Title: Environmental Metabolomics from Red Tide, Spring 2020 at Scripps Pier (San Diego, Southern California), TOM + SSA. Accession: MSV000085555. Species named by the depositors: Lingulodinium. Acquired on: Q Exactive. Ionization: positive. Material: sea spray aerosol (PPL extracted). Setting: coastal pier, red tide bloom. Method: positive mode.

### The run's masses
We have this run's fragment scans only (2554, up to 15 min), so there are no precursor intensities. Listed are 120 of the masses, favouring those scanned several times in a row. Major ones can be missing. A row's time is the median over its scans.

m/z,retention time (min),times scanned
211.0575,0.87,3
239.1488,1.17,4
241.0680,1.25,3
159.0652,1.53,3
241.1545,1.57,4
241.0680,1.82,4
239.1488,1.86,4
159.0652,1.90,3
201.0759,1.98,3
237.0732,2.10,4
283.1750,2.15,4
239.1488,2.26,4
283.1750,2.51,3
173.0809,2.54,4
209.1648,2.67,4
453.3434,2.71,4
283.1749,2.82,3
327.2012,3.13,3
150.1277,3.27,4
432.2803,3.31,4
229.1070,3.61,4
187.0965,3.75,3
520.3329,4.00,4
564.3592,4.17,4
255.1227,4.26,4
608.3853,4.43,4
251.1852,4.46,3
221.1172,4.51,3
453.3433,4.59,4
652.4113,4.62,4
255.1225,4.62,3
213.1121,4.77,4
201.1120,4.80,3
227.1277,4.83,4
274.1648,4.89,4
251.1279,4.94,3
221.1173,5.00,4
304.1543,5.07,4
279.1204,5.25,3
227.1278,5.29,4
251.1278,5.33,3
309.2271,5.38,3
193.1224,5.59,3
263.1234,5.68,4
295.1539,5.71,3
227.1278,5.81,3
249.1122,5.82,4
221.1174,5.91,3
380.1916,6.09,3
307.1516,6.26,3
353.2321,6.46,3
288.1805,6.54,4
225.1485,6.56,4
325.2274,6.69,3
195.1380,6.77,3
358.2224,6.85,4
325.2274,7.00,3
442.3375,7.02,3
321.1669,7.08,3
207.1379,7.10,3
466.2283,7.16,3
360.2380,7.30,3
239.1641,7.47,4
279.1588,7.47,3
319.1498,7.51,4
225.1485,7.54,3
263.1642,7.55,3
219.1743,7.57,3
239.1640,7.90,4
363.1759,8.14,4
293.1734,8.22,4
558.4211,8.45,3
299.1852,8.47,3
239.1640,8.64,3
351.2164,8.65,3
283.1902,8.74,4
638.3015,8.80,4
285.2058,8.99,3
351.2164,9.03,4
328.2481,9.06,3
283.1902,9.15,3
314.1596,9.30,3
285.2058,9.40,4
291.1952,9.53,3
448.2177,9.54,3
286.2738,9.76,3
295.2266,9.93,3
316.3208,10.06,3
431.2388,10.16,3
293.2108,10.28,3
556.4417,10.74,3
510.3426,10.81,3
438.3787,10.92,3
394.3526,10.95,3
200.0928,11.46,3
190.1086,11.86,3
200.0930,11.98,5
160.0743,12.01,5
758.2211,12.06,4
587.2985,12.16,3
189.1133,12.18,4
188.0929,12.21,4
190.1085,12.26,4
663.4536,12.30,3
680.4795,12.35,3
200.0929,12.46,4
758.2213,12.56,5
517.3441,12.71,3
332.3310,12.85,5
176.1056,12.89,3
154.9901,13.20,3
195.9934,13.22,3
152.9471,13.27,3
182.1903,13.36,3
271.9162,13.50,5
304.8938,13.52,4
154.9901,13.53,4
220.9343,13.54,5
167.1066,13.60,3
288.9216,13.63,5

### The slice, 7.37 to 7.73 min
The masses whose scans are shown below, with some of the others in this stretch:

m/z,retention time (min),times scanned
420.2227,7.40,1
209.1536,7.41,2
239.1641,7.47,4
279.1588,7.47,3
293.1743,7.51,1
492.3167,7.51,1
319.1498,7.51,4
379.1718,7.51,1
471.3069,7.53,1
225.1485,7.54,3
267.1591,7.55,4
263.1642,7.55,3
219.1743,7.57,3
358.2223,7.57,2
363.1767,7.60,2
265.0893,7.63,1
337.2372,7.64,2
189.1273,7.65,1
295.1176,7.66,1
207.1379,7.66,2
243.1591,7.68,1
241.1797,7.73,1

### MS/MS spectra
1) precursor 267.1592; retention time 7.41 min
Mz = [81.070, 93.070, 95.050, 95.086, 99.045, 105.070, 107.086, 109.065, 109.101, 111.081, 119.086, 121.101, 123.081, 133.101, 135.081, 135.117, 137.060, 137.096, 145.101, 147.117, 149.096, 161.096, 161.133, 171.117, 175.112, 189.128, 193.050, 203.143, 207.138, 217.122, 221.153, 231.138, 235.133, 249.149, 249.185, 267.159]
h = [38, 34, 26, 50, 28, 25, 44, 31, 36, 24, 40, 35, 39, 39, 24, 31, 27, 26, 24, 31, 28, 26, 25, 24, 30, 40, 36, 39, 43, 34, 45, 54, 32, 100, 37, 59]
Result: Ion formula C15H23O4+; adduct and structure open. Confidence 1.00.
Annotated peaks:
267.159: C15H23O4+ precursor
249.149: C15H21O3+
235.133: C14H19O3+
231.138: C15H19O2+
221.153: C14H21O2+
217.122: C14H17O2+
207.138: C13H19O2+
203.143: C14H19O+
189.128: C13H17O+
175.112: C12H15O+
171.117: C13H15+
161.133: C12H17+
161.096: C11H13O+
147.117: C11H15+
145.101: C11H13+
137.096: C9H13O+
137.060: C8H9O2+
135.117: C10H15+
119.086: C9H11+
111.081: C7H11O+
109.101: C8H13+
109.065: C7H9O+
107.086: C8H11+
105.070: C8H9+
99.045: C5H7O2+
95.086: C7H11+
95.050: C6H7O+
93.070: C7H9+
81.070: C6H9+

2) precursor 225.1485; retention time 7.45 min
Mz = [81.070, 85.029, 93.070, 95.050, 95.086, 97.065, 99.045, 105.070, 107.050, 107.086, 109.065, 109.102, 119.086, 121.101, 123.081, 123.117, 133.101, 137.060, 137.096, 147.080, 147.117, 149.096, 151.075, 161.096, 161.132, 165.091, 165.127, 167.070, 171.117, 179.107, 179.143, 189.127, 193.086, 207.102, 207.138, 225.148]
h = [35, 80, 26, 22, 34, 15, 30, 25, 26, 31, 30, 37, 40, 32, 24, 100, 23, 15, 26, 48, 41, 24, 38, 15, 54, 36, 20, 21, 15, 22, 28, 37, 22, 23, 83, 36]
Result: Likely formula C13H20O3 ([M+H]+, ion C13H21O3+). Confidence 0.90.
Annotated peaks:
225.148: C13H21O3+ precursor
207.138: C13H19O2+
189.127: C13H17O+
179.143: C12H19O+
179.107: C11H15O2+
171.117: C13H15+
167.070: C9H11O3+
165.127: C11H17O+
165.091: C10H13O2+
161.132: C12H17+
161.096: C11H13O+
151.075: C9H11O2+
147.117: C11H15+
147.080: C10H11O+
137.096: C9H13O+
137.060: C8H9O2+
123.117: C9H15+
119.086: C9H11+
109.102: C8H13+
109.065: C7H9O+
107.086: C8H11+
107.050: C7H7O+
105.070: C8H9+
99.045: C5H7O2+
97.065: C6H9O+
95.086: C7H11+
95.050: C6H7O+
93.070: C7H9+
85.029: C4H5O2+
81.070: C6H9+

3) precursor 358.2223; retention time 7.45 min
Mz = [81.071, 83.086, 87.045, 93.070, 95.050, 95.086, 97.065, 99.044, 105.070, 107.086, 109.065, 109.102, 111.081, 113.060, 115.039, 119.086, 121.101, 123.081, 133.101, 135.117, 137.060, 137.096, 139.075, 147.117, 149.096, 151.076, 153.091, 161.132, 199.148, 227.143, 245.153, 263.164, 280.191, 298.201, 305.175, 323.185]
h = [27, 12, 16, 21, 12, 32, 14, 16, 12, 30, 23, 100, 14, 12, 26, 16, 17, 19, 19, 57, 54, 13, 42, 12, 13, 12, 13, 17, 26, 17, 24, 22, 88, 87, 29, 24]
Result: Ion formula C18H32NO6+; adduct and structure open. Confidence 0.97.
Annotated peaks:
323.185: C18H27O5+
305.175: C18H25O4+
298.201: C16H28NO4+
280.191: C16H26NO3+
263.164: C16H23O3+
245.153: C16H21O2+
227.143: C16H19O+
199.148: C15H19+
161.132: C12H17+
153.091: C9H13O2+
151.076: C9H11O2+
147.117: C11H15+
139.075: C8H11O2+
137.096: C9H13O+
137.060: C8H9O2+
135.117: C10H15+
119.086: C9H11+
115.039: C5H7O3+
113.060: C6H9O2+
111.081: C7H11O+
109.102: C8H13+
109.065: C7H9O+
107.086: C8H11+
105.070: C8H9+
99.044: C5H7O2+
97.065: C6H9O+
95.086: C7H11+
95.050: C6H7O+
93.070: C7H9+
87.045: C4H7O2+
83.086: C6H11+
81.071: C6H9+

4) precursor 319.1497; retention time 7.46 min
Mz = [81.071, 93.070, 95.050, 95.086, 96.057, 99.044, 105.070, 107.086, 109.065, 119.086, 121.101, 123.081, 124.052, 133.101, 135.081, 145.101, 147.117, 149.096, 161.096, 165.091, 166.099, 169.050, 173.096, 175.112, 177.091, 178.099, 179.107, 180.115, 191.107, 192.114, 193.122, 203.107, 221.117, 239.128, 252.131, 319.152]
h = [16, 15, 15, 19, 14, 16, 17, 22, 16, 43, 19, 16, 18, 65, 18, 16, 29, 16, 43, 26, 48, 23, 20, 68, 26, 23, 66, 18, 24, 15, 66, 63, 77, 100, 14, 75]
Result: Ion formula probably C16H24NaO5+. Confidence 0.63.
Annotated peaks:
319.152: C16H24NaO5+ precursor
239.128: C13H19O4+
221.117: C13H17O3+
203.107: C13H15O2+
193.122: C12H17O2+
192.114: C12H16O2+•
191.107: C12H15O2+
180.115: C11H16O2+•
179.107: C11H15O2+
178.099: C11H14O2+•
177.091: C11H13O2+
175.112: C12H15O+
173.096: C12H13O+
169.050: C8H9O4+
166.099: C10H14O2+•
165.091: C10H13O2+
161.096: C11H13O+
147.117: C11H15+
145.101: C11H13+
124.052: C7H8O2+•
119.086: C9H11+
109.065: C7H9O+
107.086: C8H11+
105.070: C8H9+
99.044: C5H7O2+
95.086: C7H11+
95.050: C6H7O+
93.070: C7H9+
81.071: C6H9+

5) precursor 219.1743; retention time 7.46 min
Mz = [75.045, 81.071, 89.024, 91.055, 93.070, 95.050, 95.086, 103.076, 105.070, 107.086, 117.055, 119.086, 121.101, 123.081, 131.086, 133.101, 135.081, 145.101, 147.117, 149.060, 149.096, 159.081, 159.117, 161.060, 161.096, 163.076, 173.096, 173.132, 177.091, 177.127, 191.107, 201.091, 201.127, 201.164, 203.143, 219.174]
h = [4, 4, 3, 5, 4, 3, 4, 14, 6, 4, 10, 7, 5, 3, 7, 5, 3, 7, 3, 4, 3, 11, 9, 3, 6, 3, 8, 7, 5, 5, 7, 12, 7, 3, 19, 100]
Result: Ion formula C15H23O+; adduct and structure open. Confidence 1.00.
Annotated peaks:
219.174: C15H23O+ precursor
203.143: C14H19O+
201.164: C15H21+
177.127: C12H17O+
173.132: C13H17+
161.096: C11H13O+
159.117: C12H15+
147.117: C11H15+
145.101: C11H13+
131.086: C10H11+
119.086: C9H11+
107.086: C8H11+
105.070: C8H9+
95.086: C7H11+
95.050: C6H7O+
93.070: C7H9+
91.055: C7H7+
81.071: C6H9+

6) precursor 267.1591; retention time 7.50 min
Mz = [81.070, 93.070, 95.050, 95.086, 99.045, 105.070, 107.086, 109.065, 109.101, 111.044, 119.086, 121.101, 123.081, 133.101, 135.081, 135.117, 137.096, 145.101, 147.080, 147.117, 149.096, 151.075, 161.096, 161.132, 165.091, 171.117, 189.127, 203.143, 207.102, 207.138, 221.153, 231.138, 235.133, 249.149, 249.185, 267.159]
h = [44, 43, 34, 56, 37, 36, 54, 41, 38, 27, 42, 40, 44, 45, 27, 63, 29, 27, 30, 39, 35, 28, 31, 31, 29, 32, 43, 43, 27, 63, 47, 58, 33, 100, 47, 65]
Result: Ion formula C15H23O4+; adduct and structure open. Confidence 1.00.
Annotated peaks:
267.159: C15H23O4+ precursor
249.149: C15H21O3+
235.133: C14H19O3+
231.138: C15H19O2+
221.153: C14H21O2+
207.138: C13H19O2+
207.102: C12H15O3+
203.143: C14H19O+
189.127: C13H17O+
171.117: C13H15+
165.091: C10H13O2+
161.132: C12H17+
161.096: C11H13O+
151.075: C9H11O2+
147.117: C11H15+
147.080: C10H11O+
145.101: C11H13+
137.096: C9H13O+
135.117: C10H15+
119.086: C9H11+
111.044: C6H7O2+
109.101: C8H13+
109.065: C7H9O+
107.086: C8H11+
105.070: C8H9+
99.045: C5H7O2+
95.086: C7H11+
95.050: C6H7O+
93.070: C7H9+
81.070: C6H9+

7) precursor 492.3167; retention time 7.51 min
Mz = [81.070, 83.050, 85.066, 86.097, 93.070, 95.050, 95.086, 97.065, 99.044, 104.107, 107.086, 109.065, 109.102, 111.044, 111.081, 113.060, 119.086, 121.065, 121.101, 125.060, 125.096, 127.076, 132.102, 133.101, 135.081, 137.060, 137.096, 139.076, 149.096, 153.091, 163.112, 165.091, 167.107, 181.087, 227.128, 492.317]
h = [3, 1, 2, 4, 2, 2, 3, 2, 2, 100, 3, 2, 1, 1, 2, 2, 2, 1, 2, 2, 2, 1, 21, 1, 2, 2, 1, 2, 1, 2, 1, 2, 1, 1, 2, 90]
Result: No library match. Formula candidates: C24H46NO9+, score 0.80. By mass alone: 132.102 C6H14NO2+, 104.107 C5H14NO+. Possible markers: 104.107 (choline).

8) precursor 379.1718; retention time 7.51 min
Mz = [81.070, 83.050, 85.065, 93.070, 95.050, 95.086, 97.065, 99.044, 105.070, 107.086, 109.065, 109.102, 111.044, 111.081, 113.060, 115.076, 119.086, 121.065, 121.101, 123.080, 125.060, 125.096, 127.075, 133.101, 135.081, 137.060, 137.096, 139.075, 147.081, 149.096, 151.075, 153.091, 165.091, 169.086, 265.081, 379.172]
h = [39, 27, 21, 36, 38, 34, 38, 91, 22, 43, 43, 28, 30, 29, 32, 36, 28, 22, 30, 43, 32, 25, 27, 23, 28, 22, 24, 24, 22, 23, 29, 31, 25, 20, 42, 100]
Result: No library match. Formula candidates: C15H27N2O9+, score 0.24; C16H31N2O4S2+, score 0.18. By mass alone: 137.096 C9H13O+, 127.075 C7H11O2+, 125.096 C8H13O+, 125.060 C7H9O2+, 121.065 C8H9O+, 119.086 C9H11+, 115.076 C6H11O2+, 113.060 C6H9O2+, 111.081 C7H11O+, 111.044 C6H7O2+, 109.102 C8H13+, 109.065 C7H9O+, 107.086 C8H11+, 105.070 C8H9+, 99.044 C5H7O2+, 97.065 C6H9O+, 95.086 C7H11+, 95.050 C6H7O+, 93.070 C7H9+, 85.065 C5H9O+, 83.050 C5H7O+, 81.070 C6H9+.

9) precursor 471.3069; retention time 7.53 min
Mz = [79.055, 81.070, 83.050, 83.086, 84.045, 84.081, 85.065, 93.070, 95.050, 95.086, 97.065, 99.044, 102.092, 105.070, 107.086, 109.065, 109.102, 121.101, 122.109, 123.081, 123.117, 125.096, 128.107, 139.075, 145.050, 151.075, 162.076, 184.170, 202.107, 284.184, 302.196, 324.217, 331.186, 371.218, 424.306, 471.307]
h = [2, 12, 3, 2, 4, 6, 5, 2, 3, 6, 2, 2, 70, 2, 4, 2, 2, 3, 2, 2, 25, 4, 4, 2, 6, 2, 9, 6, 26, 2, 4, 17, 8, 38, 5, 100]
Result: Likely formula C24H42N2O7 ([M+H]+, ion C24H43N2O7+). A better scan would help confirm this. Confidence 0.74.
Annotated peaks:
471.307: C24H43N2O7+ precursor
371.218: C18H31N2O6+
331.186: C15H27N2O6+
324.217: C18H30NO4+
302.196: C15H28NO5+
202.107: C9H16NO4+
184.170: C11H22NO+
162.076: C6H12NO4+
145.050: C6H9O4+
128.107: C7H14NO+
125.096: C8H13O+
123.117: C9H15+
107.086: C8H11+
102.092: C5H12NO+
95.086: C7H11+
85.065: C5H9O+
84.081: C5H10N+
84.045: C4H6NO+
81.070: C6H9+

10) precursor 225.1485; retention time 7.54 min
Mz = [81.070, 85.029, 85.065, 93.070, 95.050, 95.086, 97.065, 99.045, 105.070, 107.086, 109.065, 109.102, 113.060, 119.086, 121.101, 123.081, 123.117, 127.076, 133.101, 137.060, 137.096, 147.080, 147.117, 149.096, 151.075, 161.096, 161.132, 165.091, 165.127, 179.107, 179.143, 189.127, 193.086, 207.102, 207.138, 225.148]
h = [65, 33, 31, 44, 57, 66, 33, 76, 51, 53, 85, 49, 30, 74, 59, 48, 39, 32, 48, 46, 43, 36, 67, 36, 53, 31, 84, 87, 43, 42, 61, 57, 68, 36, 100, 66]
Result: Likely formula C13H20O3 ([M+H]+, ion C13H21O3+). Confidence 0.77.
Annotated peaks:
225.148: C13H21O3+ precursor
207.138: C13H19O2+
189.127: C13H17O+
179.143: C12H19O+
179.107: C11H15O2+
165.127: C11H17O+
165.091: C10H13O2+
161.132: C12H17+
161.096: C11H13O+
151.075: C9H11O2+
147.117: C11H15+
147.080: C10H11O+
137.096: C9H13O+
137.060: C8H9O2+
127.076: C7H11O2+
123.117: C9H15+
119.086: C9H11+
113.060: C6H9O2+
109.102: C8H13+
109.065: C7H9O+
107.086: C8H11+
105.070: C8H9+
99.045: C5H7O2+
97.065: C6H9O+
95.086: C7H11+
95.050: C6H7O+
93.070: C7H9+
85.065: C5H9O+
85.029: C4H5O2+
81.070: C6H9+

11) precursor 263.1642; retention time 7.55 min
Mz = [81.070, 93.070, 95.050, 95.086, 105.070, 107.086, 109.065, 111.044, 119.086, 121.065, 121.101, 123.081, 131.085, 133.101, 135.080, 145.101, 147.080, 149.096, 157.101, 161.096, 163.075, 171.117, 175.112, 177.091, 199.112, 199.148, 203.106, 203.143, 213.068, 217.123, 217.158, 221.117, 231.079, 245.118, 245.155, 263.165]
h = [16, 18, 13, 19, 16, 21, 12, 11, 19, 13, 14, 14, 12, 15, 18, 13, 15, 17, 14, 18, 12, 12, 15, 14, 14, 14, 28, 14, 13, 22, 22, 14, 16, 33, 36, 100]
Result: Ion formula C16H23O3+; adduct and structure open. Confidence 1.00.
Annotated peaks:
263.165: C16H23O3+ precursor
245.155: C16H21O2+
221.117: C13H17O3+
217.158: C15H21O+
217.123: C14H17O2+
203.143: C14H19O+
203.106: C13H15O2+
199.148: C15H19+
199.112: C14H15O+
177.091: C11H13O2+
175.112: C12H15O+
171.117: C13H15+
163.075: C10H11O2+
161.096: C11H13O+
157.101: C12H13+
147.080: C10H11O+
145.101: C11H13+
131.085: C10H11+
121.065: C8H9O+
119.086: C9H11+
111.044: C6H7O2+
109.065: C7H9O+
107.086: C8H11+
105.070: C8H9+
95.086: C7H11+
95.050: C6H7O+
93.070: C7H9+
81.070: C6H9+

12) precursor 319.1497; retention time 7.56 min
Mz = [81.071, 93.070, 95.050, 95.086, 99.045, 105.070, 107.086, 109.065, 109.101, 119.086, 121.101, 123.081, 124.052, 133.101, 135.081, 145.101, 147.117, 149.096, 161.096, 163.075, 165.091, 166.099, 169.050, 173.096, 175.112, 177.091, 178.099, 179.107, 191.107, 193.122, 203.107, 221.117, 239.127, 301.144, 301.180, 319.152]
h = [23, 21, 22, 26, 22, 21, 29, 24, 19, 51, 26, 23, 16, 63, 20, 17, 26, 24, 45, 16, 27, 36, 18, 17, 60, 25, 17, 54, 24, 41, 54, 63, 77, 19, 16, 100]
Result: Ion formula probably C16H24NaO5+. Confidence 0.63.
Annotated peaks:
319.152: C16H24NaO5+ precursor
239.127: C13H19O4+
221.117: C13H17O3+
203.107: C13H15O2+
193.122: C12H17O2+
191.107: C12H15O2+
179.107: C11H15O2+
178.099: C11H14O2+•
177.091: C11H13O2+
175.112: C12H15O+
173.096: C12H13O+
169.050: C8H9O4+
166.099: C10H14O2+•
165.091: C10H13O2+
163.075: C10H11O2+
161.096: C11H13O+
147.117: C11H15+
145.101: C11H13+
124.052: C7H8O2+•
119.086: C9H11+
109.101: C8H13+
109.065: C7H9O+
107.086: C8H11+
105.070: C8H9+
99.045: C5H7O2+
95.086: C7H11+
95.050: C6H7O+
93.070: C7H9+
81.071: C6H9+

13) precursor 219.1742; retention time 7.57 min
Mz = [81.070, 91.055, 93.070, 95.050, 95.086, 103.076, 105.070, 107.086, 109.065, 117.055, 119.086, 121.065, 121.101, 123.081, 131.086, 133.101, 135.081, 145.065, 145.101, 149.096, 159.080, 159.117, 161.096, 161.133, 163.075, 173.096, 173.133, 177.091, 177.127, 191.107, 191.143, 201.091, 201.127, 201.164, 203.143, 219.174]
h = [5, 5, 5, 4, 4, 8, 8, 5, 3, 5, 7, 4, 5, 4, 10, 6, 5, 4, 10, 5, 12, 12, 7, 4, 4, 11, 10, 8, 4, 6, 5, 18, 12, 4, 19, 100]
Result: Ion formula C15H23O+; adduct and structure open. Confidence 1.00.
Annotated peaks:
219.174: C15H23O+ precursor
203.143: C14H19O+
201.164: C15H21+
191.143: C13H19O+
177.127: C12H17O+
173.133: C13H17+
161.133: C12H17+
161.096: C11H13O+
159.117: C12H15+
145.101: C11H13+
131.086: C10H11+
121.065: C8H9O+
119.086: C9H11+
109.065: C7H9O+
107.086: C8H11+
105.070: C8H9+
95.086: C7H11+
95.050: C6H7O+
93.070: C7H9+
91.055: C7H7+
81.070: C6H9+

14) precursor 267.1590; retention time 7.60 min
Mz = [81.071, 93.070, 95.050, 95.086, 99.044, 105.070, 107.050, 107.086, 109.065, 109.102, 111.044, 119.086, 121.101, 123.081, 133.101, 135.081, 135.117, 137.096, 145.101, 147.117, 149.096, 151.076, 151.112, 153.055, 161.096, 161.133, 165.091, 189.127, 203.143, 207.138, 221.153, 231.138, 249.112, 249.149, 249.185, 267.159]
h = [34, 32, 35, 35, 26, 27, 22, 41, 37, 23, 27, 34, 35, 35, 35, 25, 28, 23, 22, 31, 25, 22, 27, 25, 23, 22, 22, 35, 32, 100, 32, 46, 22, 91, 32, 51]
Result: Ion formula C15H23O4+; adduct and structure open. Confidence 1.00.
Annotated peaks:
267.159: C15H23O4+ precursor
249.149: C15H21O3+
231.138: C15H19O2+
221.153: C14H21O2+
207.138: C13H19O2+
203.143: C14H19O+
189.127: C13H17O+
165.091: C10H13O2+
161.133: C12H17+
161.096: C11H13O+
153.055: C8H9O3+
151.112: C10H15O+
151.076: C9H11O2+
147.117: C11H15+
145.101: C11H13+
137.096: C9H13O+
135.117: C10H15+
119.086: C9H11+
111.044: C6H7O2+
109.102: C8H13+
109.065: C7H9O+
107.086: C8H11+
107.050: C7H7O+
105.070: C8H9+
99.044: C5H7O2+
95.086: C7H11+
95.050: C6H7O+
93.070: C7H9+
81.071: C6H9+

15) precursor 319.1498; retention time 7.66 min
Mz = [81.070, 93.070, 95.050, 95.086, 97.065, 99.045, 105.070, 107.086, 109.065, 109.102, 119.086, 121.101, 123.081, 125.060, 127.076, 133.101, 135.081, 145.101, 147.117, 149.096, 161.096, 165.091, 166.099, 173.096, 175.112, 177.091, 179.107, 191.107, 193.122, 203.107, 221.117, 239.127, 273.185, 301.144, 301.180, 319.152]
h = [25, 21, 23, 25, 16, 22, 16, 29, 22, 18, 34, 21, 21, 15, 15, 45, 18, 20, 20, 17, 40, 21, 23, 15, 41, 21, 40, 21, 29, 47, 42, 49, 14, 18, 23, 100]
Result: Ion formula probably C16H24NaO5+. Confidence 0.63.
Annotated peaks:
319.152: C16H24NaO5+ precursor
239.127: C13H19O4+
221.117: C13H17O3+
203.107: C13H15O2+
193.122: C12H17O2+
191.107: C12H15O2+
179.107: C11H15O2+
177.091: C11H13O2+
175.112: C12H15O+
173.096: C12H13O+
166.099: C10H14O2+•
165.091: C10H13O2+
161.096: C11H13O+
147.117: C11H15+
145.101: C11H13+
127.076: C7H11O2+
125.060: C7H9O2+
119.086: C9H11+
109.102: C8H13+
109.065: C7H9O+
107.086: C8H11+
105.070: C8H9+
99.045: C5H7O2+
97.065: C6H9O+
95.086: C7H11+
95.050: C6H7O+
93.070: C7H9+
81.070: C6H9+

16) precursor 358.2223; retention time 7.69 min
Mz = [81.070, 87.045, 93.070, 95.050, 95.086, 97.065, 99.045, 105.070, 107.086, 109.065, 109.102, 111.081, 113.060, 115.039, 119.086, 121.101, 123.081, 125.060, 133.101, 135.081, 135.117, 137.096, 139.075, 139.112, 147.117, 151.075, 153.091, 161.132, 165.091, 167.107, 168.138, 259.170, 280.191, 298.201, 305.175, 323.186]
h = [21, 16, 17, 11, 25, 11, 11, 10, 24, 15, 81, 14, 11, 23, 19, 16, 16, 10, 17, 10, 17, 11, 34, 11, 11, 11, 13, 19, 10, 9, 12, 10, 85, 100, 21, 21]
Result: Ion formula C18H32NO6+; adduct and structure open. Confidence 0.97.
Annotated peaks:
323.186: C18H27O5+
305.175: C18H25O4+
298.201: C16H28NO4+
280.191: C16H26NO3+
259.170: C17H23O2+
168.138: C10H18NO+
167.107: C10H15O2+
165.091: C10H13O2+
161.132: C12H17+
153.091: C9H13O2+
151.075: C9H11O2+
147.117: C11H15+
139.112: C9H15O+
139.075: C8H11O2+
137.096: C9H13O+
135.117: C10H15+
125.060: C7H9O2+
119.086: C9H11+
115.039: C5H7O3+
113.060: C6H9O2+
111.081: C7H11O+
109.102: C8H13+
109.065: C7H9O+
107.086: C8H11+
105.070: C8H9+
99.045: C5H7O2+
97.065: C6H9O+
95.086: C7H11+
95.050: C6H7O+
93.070: C7H9+
87.045: C4H7O2+
81.070: C6H9+

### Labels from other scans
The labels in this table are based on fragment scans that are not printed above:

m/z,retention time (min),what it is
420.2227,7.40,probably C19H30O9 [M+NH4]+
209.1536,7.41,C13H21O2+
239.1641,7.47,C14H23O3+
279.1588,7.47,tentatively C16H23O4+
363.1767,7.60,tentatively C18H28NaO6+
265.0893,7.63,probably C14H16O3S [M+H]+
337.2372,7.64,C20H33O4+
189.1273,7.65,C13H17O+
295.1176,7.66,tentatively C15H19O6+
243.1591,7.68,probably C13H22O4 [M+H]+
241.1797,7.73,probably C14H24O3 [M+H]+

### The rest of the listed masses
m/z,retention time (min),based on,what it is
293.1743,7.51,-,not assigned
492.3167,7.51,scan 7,not assigned
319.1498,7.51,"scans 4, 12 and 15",tentatively C16H24NaO5+
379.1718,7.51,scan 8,not assigned
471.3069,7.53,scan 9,probably C24H42N2O7 [M+H]+
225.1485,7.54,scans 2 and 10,probably C13H20O3 [M+H]+
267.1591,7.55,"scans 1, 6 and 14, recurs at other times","C15H23O4+ (perhaps background, or a peak's tail)"
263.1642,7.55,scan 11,C16H23O3+
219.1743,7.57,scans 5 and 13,C15H23O+
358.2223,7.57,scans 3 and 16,C18H32NO6+
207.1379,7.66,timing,probably [M+H-2H2O]+ of the molecule that gives 243.1591 (C13H22O4)

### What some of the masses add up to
- At 7.68 min, 2 masses probably come from one molecule, C13H22O4: 243.1591 [M+H]+ and 207.1379 [M+H-2H2O]+.